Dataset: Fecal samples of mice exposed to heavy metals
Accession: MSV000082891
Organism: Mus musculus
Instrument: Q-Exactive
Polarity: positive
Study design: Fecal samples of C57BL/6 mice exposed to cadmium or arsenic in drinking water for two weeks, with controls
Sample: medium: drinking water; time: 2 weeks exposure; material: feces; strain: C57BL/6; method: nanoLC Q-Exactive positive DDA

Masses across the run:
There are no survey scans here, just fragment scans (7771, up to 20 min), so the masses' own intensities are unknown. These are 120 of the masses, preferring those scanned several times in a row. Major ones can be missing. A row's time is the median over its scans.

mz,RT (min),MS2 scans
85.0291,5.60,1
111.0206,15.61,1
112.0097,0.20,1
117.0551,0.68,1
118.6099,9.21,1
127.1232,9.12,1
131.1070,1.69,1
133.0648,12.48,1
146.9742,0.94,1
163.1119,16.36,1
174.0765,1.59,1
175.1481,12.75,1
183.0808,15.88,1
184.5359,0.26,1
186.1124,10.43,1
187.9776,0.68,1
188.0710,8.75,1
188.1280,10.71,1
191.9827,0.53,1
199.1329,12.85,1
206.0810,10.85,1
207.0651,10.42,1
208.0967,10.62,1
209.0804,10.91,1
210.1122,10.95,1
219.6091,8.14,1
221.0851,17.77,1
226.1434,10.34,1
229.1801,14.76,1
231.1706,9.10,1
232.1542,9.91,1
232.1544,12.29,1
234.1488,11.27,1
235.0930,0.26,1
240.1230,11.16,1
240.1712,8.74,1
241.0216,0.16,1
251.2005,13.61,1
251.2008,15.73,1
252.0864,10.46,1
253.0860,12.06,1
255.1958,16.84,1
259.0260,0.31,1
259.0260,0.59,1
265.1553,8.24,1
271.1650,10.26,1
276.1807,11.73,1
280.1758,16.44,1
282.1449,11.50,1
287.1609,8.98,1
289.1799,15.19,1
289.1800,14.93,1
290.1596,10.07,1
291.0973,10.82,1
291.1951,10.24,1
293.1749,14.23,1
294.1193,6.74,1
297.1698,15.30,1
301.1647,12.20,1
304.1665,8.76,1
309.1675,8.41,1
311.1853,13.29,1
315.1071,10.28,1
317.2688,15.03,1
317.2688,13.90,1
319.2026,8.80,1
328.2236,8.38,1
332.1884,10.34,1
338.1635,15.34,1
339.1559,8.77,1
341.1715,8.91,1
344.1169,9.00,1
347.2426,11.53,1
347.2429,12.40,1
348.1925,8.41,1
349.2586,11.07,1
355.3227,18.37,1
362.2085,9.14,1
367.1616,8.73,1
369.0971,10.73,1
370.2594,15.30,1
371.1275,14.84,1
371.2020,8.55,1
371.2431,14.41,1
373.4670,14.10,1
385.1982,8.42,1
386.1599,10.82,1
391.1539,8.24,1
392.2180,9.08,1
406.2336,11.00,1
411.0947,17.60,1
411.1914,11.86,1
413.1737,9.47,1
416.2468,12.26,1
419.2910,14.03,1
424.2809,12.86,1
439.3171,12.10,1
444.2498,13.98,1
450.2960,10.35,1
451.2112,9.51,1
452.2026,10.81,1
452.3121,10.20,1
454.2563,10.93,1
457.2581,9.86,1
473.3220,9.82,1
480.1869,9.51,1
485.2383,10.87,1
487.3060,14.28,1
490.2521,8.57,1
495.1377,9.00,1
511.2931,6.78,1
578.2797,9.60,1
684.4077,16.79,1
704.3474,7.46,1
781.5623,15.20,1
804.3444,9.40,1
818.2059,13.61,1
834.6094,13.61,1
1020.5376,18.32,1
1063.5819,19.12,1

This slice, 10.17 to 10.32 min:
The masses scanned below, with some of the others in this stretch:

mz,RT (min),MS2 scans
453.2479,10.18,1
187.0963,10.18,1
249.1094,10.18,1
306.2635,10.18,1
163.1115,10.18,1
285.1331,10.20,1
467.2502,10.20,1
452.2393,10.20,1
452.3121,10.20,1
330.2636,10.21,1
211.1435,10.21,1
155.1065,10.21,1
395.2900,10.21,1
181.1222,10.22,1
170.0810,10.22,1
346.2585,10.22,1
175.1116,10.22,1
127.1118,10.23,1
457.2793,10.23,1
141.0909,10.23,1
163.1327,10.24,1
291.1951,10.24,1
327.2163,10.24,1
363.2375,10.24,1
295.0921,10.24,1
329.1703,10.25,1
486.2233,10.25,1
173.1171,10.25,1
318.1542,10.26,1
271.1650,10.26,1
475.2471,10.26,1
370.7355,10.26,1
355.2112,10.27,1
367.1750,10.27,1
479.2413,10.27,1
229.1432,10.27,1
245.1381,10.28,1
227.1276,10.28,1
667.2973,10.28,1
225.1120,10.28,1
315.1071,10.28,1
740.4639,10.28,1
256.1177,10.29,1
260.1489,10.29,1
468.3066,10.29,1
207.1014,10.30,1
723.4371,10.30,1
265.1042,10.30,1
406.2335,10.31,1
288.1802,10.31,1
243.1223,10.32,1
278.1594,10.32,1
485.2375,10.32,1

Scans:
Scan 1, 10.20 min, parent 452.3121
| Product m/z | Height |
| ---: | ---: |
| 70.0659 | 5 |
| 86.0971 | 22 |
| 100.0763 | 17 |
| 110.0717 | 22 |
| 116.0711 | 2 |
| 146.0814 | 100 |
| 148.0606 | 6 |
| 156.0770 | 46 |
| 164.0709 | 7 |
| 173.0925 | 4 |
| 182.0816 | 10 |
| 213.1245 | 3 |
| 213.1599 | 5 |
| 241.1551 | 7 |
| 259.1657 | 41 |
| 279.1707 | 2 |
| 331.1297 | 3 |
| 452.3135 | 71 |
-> Ion C24H42N3O5+, likely [M+H]+ of C24H41N3O5; structure open. (p = 0.85).
Annotated peaks:
  70.0659: C4H8N+
  86.0971: C5H12N+
  100.0763: C5H10NO+
  110.0717: C5H8N3+
  146.0814: C6H12NO3+
  148.0606: C5H10NO4+
  156.0770: C6H10N3O2+
  164.0709: C9H10NO2+
  182.0816: C9H12NO3+
  213.1599: C11H21N2O2+
  241.1551: C12H21N2O3+
  259.1657: C12H23N2O4+
  452.3135: precursor

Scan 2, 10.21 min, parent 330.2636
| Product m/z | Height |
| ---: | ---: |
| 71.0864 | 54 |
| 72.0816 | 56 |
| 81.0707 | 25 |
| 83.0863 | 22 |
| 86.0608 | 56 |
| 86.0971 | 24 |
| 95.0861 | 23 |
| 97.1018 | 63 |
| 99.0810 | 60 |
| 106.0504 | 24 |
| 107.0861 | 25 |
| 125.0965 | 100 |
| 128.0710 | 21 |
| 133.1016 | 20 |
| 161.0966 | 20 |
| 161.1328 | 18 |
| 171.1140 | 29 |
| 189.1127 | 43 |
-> Composition C18H36NO4+; not identified further. (p = 1.00).
Annotated peaks:
  71.0864: C5H11+
  72.0816: C4H10N+
  81.0707: C6H9+
  83.0863: C6H11+
  86.0608: C4H8NO+
  86.0971: C5H12N+
  95.0861: C7H11+
  97.1018: C7H13+
  99.0810: C6H11O+
  106.0504: C3H8NO3+
  107.0861: C8H11+
  125.0965: C8H13O+
  128.0710: C6H10NO2+
  133.1016: C10H13+
  161.0966: C11H13O+
  161.1328: C12H17+
  189.1127: C9H17O4+

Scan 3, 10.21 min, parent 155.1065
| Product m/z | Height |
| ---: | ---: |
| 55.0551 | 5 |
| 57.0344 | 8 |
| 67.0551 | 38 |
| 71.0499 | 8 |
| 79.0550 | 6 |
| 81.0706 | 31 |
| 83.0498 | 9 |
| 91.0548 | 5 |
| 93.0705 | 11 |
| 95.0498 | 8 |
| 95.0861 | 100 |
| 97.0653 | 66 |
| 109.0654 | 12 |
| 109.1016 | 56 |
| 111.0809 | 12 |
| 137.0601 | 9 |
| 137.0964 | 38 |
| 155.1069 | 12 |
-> Composition C9H15O2+; not identified further. (p = 1.00).
Annotated peaks:
  55.0551: C4H7+
  57.0344: C3H5O+ (C6H10O lost)
  67.0551: C5H7+ (C4H8O2 lost)
  71.0499: C4H7O+ (C5H8O lost)
  79.0550: C6H7+ (C3H8O2 lost)
  81.0706: C6H9+ (C3H6O2 lost)
  83.0498: C5H7O+ (C4H8O lost)
  91.0548: C7H7+
  93.0705: C7H9+ (C2H6O2 lost)
  95.0498: C6H7O+ (C3H8O lost)
  95.0861: C7H11+ (C2H4O2 lost)
  97.0653: C6H9O+ (C3H6O lost)
  109.0654: C7H9O+ (C2H6O lost)
  109.1016: C8H13+ (CH2O2 lost)
  111.0809: C7H11O+ (C2H4O lost)
  137.0964: C9H13O+ (H2O lost)
  155.1069: precursor

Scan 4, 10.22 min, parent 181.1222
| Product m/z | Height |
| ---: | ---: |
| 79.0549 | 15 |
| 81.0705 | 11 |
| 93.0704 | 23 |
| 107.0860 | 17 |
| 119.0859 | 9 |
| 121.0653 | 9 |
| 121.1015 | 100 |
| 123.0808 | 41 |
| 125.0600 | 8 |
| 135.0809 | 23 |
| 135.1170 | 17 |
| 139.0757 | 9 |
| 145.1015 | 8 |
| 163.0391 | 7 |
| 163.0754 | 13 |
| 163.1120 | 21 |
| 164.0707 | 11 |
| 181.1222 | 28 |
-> Composition C11H17O2+; not identified further. (p = 1.00).
Annotated peaks:
  79.0549: C6H7+
  81.0705: C6H9+
  93.0704: C7H9+ (C4H8O2 lost)
  107.0860: C8H11+ (C3H6O2 lost)
  119.0859: C9H11+ (C2H6O2 lost)
  121.0653: C8H9O+ (C3H8O lost)
  121.1015: C9H13+ (C2H4O2 lost)
  123.0808: C8H11O+ (C3H6O lost)
  125.0600: C7H9O2+ (C4H8 lost)
  135.0809: C9H11O+ (C2H6O lost)
  135.1170: C10H15+ (CH2O2 lost)
  139.0757: C8H11O2+ (C3H6 lost)
  145.1015: C11H13+ (2 H2O lost)
  163.1120: C11H15O+ (H2O lost)
  181.1222: precursor

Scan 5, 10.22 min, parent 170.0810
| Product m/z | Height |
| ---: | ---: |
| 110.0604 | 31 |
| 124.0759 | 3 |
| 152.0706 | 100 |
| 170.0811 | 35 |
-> Composition C8H12NO3+; not identified further. (p = 1.00).
Annotated peaks:
  110.0604: C6H8NO+ (C2H4O2 lost)
  152.0706: C8H10NO2+ (H2O lost)
  170.0811: precursor

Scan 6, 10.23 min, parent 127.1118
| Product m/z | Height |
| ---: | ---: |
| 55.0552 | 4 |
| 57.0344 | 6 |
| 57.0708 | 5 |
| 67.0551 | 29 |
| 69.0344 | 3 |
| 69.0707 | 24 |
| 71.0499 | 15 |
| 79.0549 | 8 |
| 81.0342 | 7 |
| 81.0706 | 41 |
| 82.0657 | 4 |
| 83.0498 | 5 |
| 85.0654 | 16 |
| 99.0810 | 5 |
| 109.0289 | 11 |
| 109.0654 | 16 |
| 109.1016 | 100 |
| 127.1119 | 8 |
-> Composition C8H15O+; not identified further. (p = 1.00).
Annotated peaks:
  55.0552: C4H7+ (C4H8O lost)
  57.0344: C3H5O+ (C5H10 lost)
  57.0708: C4H9+ (C4H6O lost)
  67.0551: C5H7+ (C3H8O lost)
  69.0707: C5H9+ (C3H6O lost)
  71.0499: C4H7O+ (C4H8 lost)
  79.0549: C6H7+
  81.0706: C6H9+ (C2H6O lost)
  83.0498: C5H7O+ (C3H8 lost)
  85.0654: C5H9O+ (C3H6 lost)
  99.0810: C6H11O+ (C2H4 lost)
  109.1016: C8H13+ (H2O lost)
  127.1119: precursor

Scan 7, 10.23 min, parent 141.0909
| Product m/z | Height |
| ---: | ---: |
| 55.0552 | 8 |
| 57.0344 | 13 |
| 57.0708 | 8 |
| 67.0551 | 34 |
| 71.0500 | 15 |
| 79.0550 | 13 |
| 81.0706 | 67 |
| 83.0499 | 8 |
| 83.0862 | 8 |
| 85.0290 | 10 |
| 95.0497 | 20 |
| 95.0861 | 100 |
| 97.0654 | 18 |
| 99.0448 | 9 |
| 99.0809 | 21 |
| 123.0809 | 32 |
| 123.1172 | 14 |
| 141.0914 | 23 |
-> Composition C8H13O2+; not identified further. (p = 1.00).
Annotated peaks:
  55.0552: C4H7+ (C4H6O2 lost)
  57.0344: C3H5O+ (C5H8O lost)
  57.0708: C4H9+ (C4H4O2 lost)
  67.0551: C5H7+ (C3H6O2 lost)
  71.0500: C4H7O+ (C4H6O lost)
  79.0550: C6H7+ (C2H6O2 lost)
  81.0706: C6H9+ (C2H4O2 lost)
  83.0499: C5H7O+ (C3H6O lost)
  83.0862: C6H11+ (C2H2O2 lost)
  85.0290: C4H5O2+ (C4H8 lost)
  95.0497: C6H7O+ (C2H6O lost)
  95.0861: C7H11+ (CH2O2 lost)
  97.0654: C6H9O+ (C2H4O lost)
  99.0448: C5H7O2+ (C3H6 lost)
  99.0809: C6H11O+ (C2H2O lost)
  123.0809: C8H11O+ (H2O lost)
  141.0914: precursor

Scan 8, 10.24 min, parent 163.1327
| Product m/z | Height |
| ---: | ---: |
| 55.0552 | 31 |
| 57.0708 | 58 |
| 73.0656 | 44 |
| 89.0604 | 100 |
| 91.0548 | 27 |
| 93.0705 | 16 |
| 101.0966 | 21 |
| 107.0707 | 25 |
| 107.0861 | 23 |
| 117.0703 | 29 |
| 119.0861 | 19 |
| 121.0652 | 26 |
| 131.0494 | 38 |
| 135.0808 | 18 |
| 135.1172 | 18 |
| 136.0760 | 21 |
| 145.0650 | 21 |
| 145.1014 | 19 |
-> Composition C8H19O3+; not identified further. (p = 0.91).
Candidates for C8H18O3 [M+H]+, with the chance of each:
  0.08 Diethylene glycol diethyl ether, CCOCCOCCOCC
  0.07 CC(O)CCOCCC(C)O
  0.85 other
Annotated peaks:
  55.0552: C4H7+
  57.0708: C4H9+
  73.0656: C4H9O+ (C4H10O2 lost)
  89.0604: C4H9O2+ (C4H10O lost)
  93.0705: C7H9+
  101.0966: C6H13O+ (C2H6O2 lost)
  107.0707: C4H11O3+ (C4H8 lost)

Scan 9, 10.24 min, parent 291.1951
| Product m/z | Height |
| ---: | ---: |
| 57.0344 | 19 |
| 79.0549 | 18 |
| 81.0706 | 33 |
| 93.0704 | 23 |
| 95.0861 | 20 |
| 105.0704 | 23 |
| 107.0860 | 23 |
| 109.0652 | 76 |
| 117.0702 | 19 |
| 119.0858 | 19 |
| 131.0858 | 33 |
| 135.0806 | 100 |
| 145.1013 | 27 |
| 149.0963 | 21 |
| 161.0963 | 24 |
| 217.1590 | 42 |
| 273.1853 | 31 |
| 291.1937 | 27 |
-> Composition C18H27O3+; not identified further. (p = 1.00).
Annotated peaks:
  57.0344: C3H5O+
  79.0549: C6H7+
  81.0706: C6H9+
  93.0704: C7H9+
  95.0861: C7H11+
  105.0704: C8H9+
  107.0860: C8H11+
  109.0652: C7H9O+
  117.0702: C9H9+
  119.0858: C9H11+
  131.0858: C10H11+
  135.0806: C9H11O+
  145.1013: C11H13+
  149.0963: C10H13O+
  161.0963: C11H13O+
  217.1590: C15H21O+ (C3H6O2 lost)
  273.1853: C18H25O2+ (H2O lost)
  291.1937: precursor

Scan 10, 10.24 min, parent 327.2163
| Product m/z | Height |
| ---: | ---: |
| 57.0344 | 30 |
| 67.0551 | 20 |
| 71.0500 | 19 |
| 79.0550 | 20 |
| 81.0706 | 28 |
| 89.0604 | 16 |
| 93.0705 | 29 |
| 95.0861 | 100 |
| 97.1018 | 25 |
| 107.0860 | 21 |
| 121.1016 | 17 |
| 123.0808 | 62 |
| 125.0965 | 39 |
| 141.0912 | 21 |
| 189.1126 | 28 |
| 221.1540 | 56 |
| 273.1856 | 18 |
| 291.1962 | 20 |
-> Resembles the [M+H-H2O]+ spectrum of FA 18:3;O2 (m/z 293.2111); the precursor differs by +H2O2. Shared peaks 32, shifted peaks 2. That gives C18H31O5+. The formula is firmer than the structure.
Annotated peaks:
  57.0344: C3H5O+
  67.0551: C5H7+
  71.0500: C4H7O+
  79.0550: C6H7+
  81.0706: C6H9+
  93.0705: C7H9+
  95.0861: C7H11+
  97.1018: C7H13+
  107.0860: C8H11+
  121.1016: C9H13+
  123.0808: C8H11O+
  125.0965: C8H13O+
  141.0912: C8H13O2+

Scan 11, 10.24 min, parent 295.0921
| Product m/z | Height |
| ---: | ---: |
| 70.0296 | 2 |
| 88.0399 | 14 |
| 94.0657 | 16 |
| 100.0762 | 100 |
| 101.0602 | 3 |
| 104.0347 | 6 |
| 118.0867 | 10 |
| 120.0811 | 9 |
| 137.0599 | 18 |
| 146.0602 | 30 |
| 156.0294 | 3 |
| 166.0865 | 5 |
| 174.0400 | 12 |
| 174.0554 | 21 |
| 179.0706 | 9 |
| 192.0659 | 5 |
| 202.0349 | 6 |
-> Ion C13H15N2O6+, likely [M+H]+ of C13H14N2O6; structure open. (p = 0.92).
Annotated peaks:
  88.0399: C3H6NO2+
  94.0657: C6H8N+
  100.0762: C5H10NO+
  104.0347: C3H6NO3+
  120.0811: C8H10N+
  137.0599: C8H9O2+
  146.0602: C9H8NO+
  166.0865: C9H12NO2+
  174.0400: C6H8NO5+
  174.0554: C10H8NO2+
  179.0706: C10H11O3+
  192.0659: C10H10NO3+
  202.0349: C7H8NO6+ (C6H7N lost)

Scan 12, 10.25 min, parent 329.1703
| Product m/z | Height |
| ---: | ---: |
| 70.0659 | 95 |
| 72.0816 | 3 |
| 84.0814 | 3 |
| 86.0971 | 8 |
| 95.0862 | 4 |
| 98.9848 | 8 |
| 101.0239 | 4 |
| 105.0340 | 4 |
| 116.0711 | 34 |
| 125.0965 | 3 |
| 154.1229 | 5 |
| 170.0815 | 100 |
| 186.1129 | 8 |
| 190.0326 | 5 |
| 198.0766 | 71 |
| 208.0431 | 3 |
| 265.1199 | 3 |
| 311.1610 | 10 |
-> Ion C15H25N2O6+, likely [M+H]+ of C15H24N2O6; structure open. (p = 0.97).
Annotated peaks:
  70.0659: C4H8N+
  86.0971: C5H12N+
  95.0862: C7H11+
  101.0239: C4H5O3+
  116.0711: C5H10NO2+
  154.1229: C9H16NO+
  170.0815: C8H12NO3+
  186.1129: C9H16NO3+
  198.0766: C9H12NO4+
  311.1610: C15H23N2O5+ (H2O lost)

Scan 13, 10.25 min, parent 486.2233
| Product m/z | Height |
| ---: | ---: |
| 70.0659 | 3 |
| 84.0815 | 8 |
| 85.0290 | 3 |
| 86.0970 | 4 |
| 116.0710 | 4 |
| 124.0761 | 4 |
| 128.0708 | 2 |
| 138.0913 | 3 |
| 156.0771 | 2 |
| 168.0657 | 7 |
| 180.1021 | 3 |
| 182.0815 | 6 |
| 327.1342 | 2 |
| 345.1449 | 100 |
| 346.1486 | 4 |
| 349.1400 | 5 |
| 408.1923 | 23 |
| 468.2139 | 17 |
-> Neutral losses: H2O to 468.2139. Candidate ion formulas, none certain: C25H32N3O7+, score 0.53. If right, neutral C25H31N3O7, [M+H]+. Under C25H32N3O7+: assigned ions: 468.2139 C25H30N3O6+, 408.1923 C23H26N3O4+, 349.1400 C17H21N2O6+, 345.1449 C18H21N2O5+, 182.0815 C9H12NO3+, 168.0657 C8H10NO3+, 86.0970 C5H12N+, 84.0815 C5H10N+. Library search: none.

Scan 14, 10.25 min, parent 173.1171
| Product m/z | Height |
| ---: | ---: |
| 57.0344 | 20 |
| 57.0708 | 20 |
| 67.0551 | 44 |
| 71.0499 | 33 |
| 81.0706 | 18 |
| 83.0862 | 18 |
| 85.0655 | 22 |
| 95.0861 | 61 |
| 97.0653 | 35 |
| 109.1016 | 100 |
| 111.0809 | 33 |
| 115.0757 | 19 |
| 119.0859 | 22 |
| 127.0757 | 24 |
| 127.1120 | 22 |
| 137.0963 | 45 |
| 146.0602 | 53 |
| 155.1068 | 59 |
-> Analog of gamma-Decalactone (CCCCCCC1CCC(=O)O1); mass difference +1.9793, +O -CH2. 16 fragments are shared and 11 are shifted. That gives C9H16O3 ([M+H]+). The formula is firmer than the structure.
Annotated peaks:
  57.0344: C3H5O+
  57.0708: C4H9+
  67.0551: C5H7+
  71.0499: C4H7O+
  81.0706: C6H9+ (C3H8O3 lost)
  83.0862: C6H11+ (C3H6O3 lost)
  85.0655: C5H9O+ (C4H8O2 lost)
  95.0861: C7H11+ (C2H6O3 lost)
  97.0653: C6H9O+ (C3H8O2 lost)
  109.1016: C8H13+ (CH2O2 + H2O lost)
  111.0809: C7H11O+ (C2H6O2 lost)
  115.0757: C6H11O2+ (C3H6O lost)
  119.0859: C9H11+ (3 H2O lost)
  127.0757: C7H11O2+ (C2H6O lost)
  137.0963: C9H13O+ (2 H2O lost)
  155.1068: C9H15O2+ (H2O lost)

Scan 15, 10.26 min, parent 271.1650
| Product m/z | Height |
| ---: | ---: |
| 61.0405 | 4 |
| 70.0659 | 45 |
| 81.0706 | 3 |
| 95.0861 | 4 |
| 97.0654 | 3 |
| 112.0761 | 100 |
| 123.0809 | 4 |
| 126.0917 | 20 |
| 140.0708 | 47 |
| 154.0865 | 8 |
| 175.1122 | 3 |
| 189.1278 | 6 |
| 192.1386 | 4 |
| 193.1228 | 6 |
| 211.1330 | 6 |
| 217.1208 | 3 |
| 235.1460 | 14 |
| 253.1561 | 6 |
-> Ion C13H23N2O4+, likely [M+H]+ of C13H22N2O4; structure open. (p = 0.96).
Annotated peaks:
  70.0659: C4H8N+
  112.0761: C6H10NO+
  126.0917: C7H12NO+
  140.0708: C7H10NO2+
  154.0865: C8H12NO2+
  193.1228: C12H17O2+ (CH6N2O2 lost)
  211.1330: C12H19O3+ (CH4N2O lost)
  235.1460: C13H19N2O2+ (2 H2O lost)
  253.1561: C13H21N2O3+ (H2O lost)

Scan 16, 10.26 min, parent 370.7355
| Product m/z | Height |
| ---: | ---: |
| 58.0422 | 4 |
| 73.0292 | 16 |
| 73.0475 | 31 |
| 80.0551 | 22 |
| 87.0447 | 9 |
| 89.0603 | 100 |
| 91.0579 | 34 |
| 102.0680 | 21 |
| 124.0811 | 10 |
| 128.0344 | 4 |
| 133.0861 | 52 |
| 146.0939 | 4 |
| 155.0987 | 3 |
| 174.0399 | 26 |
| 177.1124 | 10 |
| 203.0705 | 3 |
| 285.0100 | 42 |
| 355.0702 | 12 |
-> Fragments with one fitting formula: 89.0603 C4H9O2+, 87.0447 C4H7O2+, 73.0292 C3H5O2+. Commonly read as 89.0603 (polyethylene glycol unit), though other structures fit. No confident formula. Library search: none.

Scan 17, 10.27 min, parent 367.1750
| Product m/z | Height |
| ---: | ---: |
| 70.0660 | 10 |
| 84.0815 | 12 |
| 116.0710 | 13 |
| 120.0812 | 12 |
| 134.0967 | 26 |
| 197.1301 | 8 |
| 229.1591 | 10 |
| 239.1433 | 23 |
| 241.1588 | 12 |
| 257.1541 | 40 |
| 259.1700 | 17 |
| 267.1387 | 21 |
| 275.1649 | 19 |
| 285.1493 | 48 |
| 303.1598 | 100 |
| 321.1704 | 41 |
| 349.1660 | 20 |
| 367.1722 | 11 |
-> Neutral losses: H2O to 349.1660, CH2O2 to 321.1704, CH2O2 + H2O to 303.1598. Fragments with one fitting formula: 134.0967 C9H12N+, 120.0812 C8H10N+, 116.0710 C5H10NO2+, 84.0815 C5H10N+, 70.0660 C4H8N+. Candidate ion formulas, none certain: C20H23N4O3+, score 0.12. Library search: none.

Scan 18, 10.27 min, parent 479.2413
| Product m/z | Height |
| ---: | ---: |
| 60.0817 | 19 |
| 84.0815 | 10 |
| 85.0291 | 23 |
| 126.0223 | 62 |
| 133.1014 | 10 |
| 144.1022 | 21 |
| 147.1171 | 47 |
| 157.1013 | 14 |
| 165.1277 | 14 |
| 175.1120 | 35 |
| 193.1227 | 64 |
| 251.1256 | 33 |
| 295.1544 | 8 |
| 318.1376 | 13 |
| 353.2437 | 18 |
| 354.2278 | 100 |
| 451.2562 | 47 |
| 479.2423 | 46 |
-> Fragments with one fitting formula: 157.1013 C12H13+, 147.1171 C11H15+, 133.1014 C10H13+, 85.0291 C4H5O2+, 84.0815 C5H10N+, 60.0817 C3H10N+. Commonly read as 85.0291 (the acylcarnitine marker), though other structures fit. No confident formula. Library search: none.

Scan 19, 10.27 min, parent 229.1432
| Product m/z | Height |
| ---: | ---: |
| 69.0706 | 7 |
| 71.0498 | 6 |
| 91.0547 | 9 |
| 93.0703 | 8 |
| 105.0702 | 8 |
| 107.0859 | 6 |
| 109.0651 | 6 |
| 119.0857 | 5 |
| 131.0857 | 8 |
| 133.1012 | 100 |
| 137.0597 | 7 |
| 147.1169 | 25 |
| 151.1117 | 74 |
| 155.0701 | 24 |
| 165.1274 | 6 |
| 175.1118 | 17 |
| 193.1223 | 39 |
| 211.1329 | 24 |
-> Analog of 12-hydroxyjasmonic acid (O=C(O)CC1CCC(=O)C1CC=CCCO); mass difference +2.0157, +H2. 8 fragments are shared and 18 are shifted. Ion C12H21O4+, neutral C12H20O4. Treat the relationship as a lead only.
Annotated peaks:
  91.0547: C7H7+
  93.0703: C7H9+
  105.0702: C8H9+
  107.0859: C8H11+
  109.0651: C7H9O+
  119.0857: C9H11+
  131.0857: C10H11+
  133.1012: C10H13+
  147.1169: C11H15+
  151.1117: C10H15O+ (C2H6O3 lost)
  155.0701: C8H11O3+ (C4H10O lost)
  165.1274: C11H17O+ (CH2O2 + H2O lost)
  175.1118: C12H15O+ (3 H2O lost)
  193.1223: C12H17O2+ (2 H2O lost)
  211.1329: C12H19O3+ (H2O lost)

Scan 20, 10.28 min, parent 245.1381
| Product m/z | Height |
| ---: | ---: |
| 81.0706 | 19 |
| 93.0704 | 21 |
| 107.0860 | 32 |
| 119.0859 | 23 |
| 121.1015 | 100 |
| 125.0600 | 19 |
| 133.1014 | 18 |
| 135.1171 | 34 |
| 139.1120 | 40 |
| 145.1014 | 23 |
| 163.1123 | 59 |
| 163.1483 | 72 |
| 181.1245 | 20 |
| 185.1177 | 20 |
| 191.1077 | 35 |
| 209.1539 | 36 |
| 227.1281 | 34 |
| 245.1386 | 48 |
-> Formula C12H20O5 ([M+H]+), rings plus double bonds: 3. No structure assigned.
Annotated peaks:
  81.0706: C6H9+
  93.0704: C7H9+
  107.0860: C8H11+
  119.0859: C9H11+
  121.1015: C9H13+
  125.0600: C7H9O2+
  133.1014: C10H13+
  135.1171: C10H15+
  139.1120: C9H15O+
  145.1014: C11H13+
  163.1123: C11H15O+
  185.1177: C10H17O3+ (C2H4O2 lost)
  191.1077: C12H15O2+ (3 H2O lost)
  227.1281: C12H19O4+ (H2O lost)
  245.1386: precursor

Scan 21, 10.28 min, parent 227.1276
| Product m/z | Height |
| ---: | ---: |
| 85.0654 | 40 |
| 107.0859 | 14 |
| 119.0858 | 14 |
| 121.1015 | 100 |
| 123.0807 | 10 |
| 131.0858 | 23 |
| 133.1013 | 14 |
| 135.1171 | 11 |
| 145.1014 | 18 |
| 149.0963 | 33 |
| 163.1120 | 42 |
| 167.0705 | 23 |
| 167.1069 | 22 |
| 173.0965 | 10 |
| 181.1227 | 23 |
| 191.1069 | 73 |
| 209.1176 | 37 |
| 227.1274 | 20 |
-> Composition C12H19O4+; not identified further. (p = 1.00).
Annotated peaks:
  85.0654: C5H9O+
  107.0859: C8H11+
  119.0858: C9H11+
  121.1015: C9H13+
  123.0807: C8H11O+
  131.0858: C10H11+
  133.1013: C10H13+ (C2H6O4 lost)
  135.1171: C10H15+ (C2H4O4 lost)
  145.1014: C11H13+
  149.0963: C10H13O+ (C2H6O3 lost)
  163.1120: C11H15O+ (CH2O2 + H2O lost)
  167.0705: C9H11O3+ (C3H8O lost)
  167.1069: C10H15O2+ (C2H4O2 lost)
  173.0965: C12H13O+ (3 H2O lost)
  181.1227: C11H17O2+ (CH2O2 lost)
  191.1069: C12H15O2+ (2 H2O lost)
  209.1176: C12H17O3+ (H2O lost)
  227.1274: precursor

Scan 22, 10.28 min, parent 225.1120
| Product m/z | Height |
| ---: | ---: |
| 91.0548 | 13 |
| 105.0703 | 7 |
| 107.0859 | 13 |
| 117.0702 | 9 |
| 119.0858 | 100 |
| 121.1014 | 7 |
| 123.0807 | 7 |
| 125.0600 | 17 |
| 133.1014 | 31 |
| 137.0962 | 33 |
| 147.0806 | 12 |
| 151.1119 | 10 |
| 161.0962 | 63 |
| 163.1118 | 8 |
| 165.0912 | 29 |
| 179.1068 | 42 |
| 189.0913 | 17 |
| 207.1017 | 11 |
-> Composition C12H17O4+; not identified further. (p = 1.00).
Annotated peaks:
  91.0548: C7H7+
  105.0703: C8H9+
  107.0859: C8H11+
  117.0702: C9H9+
  119.0858: C9H11+
  121.1014: C9H13+
  123.0807: C8H11O+
  125.0600: C7H9O2+
  133.1014: C10H13+ (C2H4O4 lost)
  137.0962: C9H13O+ (C3H4O3 lost)
  147.0806: C10H11O+ (C2H6O3 lost)
  151.1119: C10H15O+ (C2H2O3 lost)
  161.0962: C11H13O+ (CH2O2 + H2O lost)
  163.1118: C11H15O+ (CH2O3 lost)
  165.0912: C10H13O2+ (C2H4O2 lost)
  179.1068: C11H15O2+ (CH2O2 lost)
  189.0913: C12H13O2+ (2 H2O lost)
  207.1017: C12H15O3+ (H2O lost)

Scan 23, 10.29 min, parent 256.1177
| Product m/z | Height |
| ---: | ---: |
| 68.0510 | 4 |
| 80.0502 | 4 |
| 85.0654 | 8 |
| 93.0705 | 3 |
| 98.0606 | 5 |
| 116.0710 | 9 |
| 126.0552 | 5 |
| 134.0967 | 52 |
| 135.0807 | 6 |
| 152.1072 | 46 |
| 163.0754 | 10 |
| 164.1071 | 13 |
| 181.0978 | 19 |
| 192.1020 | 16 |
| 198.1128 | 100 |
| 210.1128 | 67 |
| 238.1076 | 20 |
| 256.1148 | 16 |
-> Ion C12H18NO5+, likely [M+H]+ of C12H17NO5; structure open. (p = 0.95).
Annotated peaks:
  80.0502: C5H6N+
  85.0654: C5H9O+
  98.0606: C5H8NO+
  116.0710: C5H10NO2+
  126.0552: C6H8NO2+
  134.0967: C9H12N+
  135.0807: C9H11O+
  152.1072: C9H14NO+
  163.0754: C10H11O2+ (C2H7NO3 lost)
  164.1071: C10H14NO+ (C2H4O4 lost)
  192.1020: C11H14NO2+ (CH2O2 + H2O lost)
  198.1128: C10H16NO3+ (C2H2O2 lost)
  210.1128: C11H16NO3+ (CH2O2 lost)
  238.1076: C12H16NO4+ (H2O lost)

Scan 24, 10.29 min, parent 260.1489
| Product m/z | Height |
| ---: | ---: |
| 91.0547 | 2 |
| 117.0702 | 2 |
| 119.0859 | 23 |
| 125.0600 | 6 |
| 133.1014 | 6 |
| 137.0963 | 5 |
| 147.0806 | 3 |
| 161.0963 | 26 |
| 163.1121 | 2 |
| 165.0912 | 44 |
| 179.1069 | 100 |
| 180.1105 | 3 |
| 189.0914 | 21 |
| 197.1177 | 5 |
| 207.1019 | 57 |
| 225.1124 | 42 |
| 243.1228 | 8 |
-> Composition C12H22NO5+; not identified further. (p = 1.00).
Annotated peaks:
  119.0859: C9H11+
  125.0600: C7H9O2+
  133.1014: C10H13+
  137.0963: C9H13O+
  161.0963: C11H13O+
  165.0912: C10H13O2+
  179.1069: C11H15O2+
  189.0914: C12H13O2+
  197.1177: C11H17O3+ (CH5NO2 lost)
  207.1019: C12H15O3+ (2 H2O + NH3 lost)
  225.1124: C12H17O4+ (H2O + NH3 lost)
  243.1228: C12H19O5+ (NH3 lost)

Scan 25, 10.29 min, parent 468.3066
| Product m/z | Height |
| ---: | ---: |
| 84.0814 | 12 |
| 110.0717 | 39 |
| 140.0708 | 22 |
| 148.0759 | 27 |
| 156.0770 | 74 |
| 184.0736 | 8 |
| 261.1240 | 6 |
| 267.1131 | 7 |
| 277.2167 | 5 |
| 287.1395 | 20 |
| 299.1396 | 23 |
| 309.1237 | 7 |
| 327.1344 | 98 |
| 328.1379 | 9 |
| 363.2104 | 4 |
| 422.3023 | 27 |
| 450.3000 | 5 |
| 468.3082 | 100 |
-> Ion C24H42N3O6+, likely [M+H]+ of C24H41N3O6; structure open. (p = 0.80).
Annotated peaks:
  84.0814: C5H10N+
  110.0717: C5H8N3+
  140.0708: C7H10NO2+
  148.0759: C9H10NO+
  156.0770: C6H10N3O2+
  277.2167: C18H29O2+
  422.3023: C23H40N3O4+ (CH2O2 lost)
  450.3000: C24H40N3O5+ (H2O lost)
  468.3082: precursor

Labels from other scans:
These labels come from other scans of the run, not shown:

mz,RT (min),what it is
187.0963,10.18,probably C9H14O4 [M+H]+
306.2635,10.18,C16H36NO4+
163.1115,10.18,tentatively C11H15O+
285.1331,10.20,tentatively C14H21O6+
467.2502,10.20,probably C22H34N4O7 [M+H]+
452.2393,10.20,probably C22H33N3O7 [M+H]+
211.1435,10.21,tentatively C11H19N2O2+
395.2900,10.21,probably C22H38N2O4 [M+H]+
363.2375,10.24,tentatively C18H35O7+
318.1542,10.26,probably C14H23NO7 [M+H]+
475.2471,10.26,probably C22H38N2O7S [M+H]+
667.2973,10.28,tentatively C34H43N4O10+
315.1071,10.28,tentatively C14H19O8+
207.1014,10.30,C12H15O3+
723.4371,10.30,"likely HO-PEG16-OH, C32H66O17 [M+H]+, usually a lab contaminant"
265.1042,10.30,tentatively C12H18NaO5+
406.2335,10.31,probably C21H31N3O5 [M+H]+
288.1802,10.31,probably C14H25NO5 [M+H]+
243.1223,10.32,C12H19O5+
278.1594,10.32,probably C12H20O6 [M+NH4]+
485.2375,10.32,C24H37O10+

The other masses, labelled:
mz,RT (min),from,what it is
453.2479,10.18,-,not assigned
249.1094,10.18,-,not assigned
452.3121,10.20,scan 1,probably C24H41N3O5 [M+H]+
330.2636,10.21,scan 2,C18H36NO4+
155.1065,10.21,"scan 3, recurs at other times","C9H15O2+ (perhaps background, or a peak's tail)"
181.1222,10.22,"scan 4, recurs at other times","C11H17O2+ (perhaps background, or a peak's tail)"
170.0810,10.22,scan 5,C8H12NO3+
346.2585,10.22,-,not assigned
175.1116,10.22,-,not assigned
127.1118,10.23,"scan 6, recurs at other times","C8H15O+ (perhaps background, or a peak's tail)"
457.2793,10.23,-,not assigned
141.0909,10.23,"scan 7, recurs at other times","C8H13O2+ (perhaps background, or a peak's tail)"
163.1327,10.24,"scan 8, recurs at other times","C8H19O3+ (perhaps background, or a peak's tail)"
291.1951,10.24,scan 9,C18H27O3+
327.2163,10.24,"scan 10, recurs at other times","C18H31O5+ (perhaps background, or a peak's tail)"
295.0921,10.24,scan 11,probably C13H14N2O6 [M+H]+
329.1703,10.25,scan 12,probably C15H24N2O6 [M+H]+
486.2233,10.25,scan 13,not assigned
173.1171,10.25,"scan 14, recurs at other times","probably C9H16O3 [M+H]+ (perhaps background, or a peak's tail)"
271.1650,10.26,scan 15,probably C13H22N2O4 [M+H]+
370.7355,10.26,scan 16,not assigned
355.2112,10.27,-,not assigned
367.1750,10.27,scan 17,not assigned
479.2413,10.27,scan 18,not assigned
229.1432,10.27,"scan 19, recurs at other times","C12H21O4+ (perhaps background, or a peak's tail)"
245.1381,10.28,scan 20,probably C12H20O5 [M+H]+
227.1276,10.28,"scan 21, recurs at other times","C12H19O4+ (perhaps background, or a peak's tail)"
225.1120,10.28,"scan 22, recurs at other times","C12H17O4+ (perhaps background, or a peak's tail)"
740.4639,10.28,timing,"probably [M+NH4]+ of the molecule that gives 723.4371 (likely HO-PEG16-OH), usually a lab contaminant"
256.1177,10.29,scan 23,probably C12H17NO5 [M+H]+
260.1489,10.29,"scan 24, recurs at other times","C12H22NO5+ (perhaps background, or a peak's tail)"
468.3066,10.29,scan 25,probably C24H41N3O6 [M+H]+

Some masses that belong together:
- At 10.30 min, 2 masses probably come from one molecule, likely HO-PEG16-OH (C32H66O17), usually a lab contaminant: 723.4371 [M+H]+ and 740.4639 [M+NH4]+.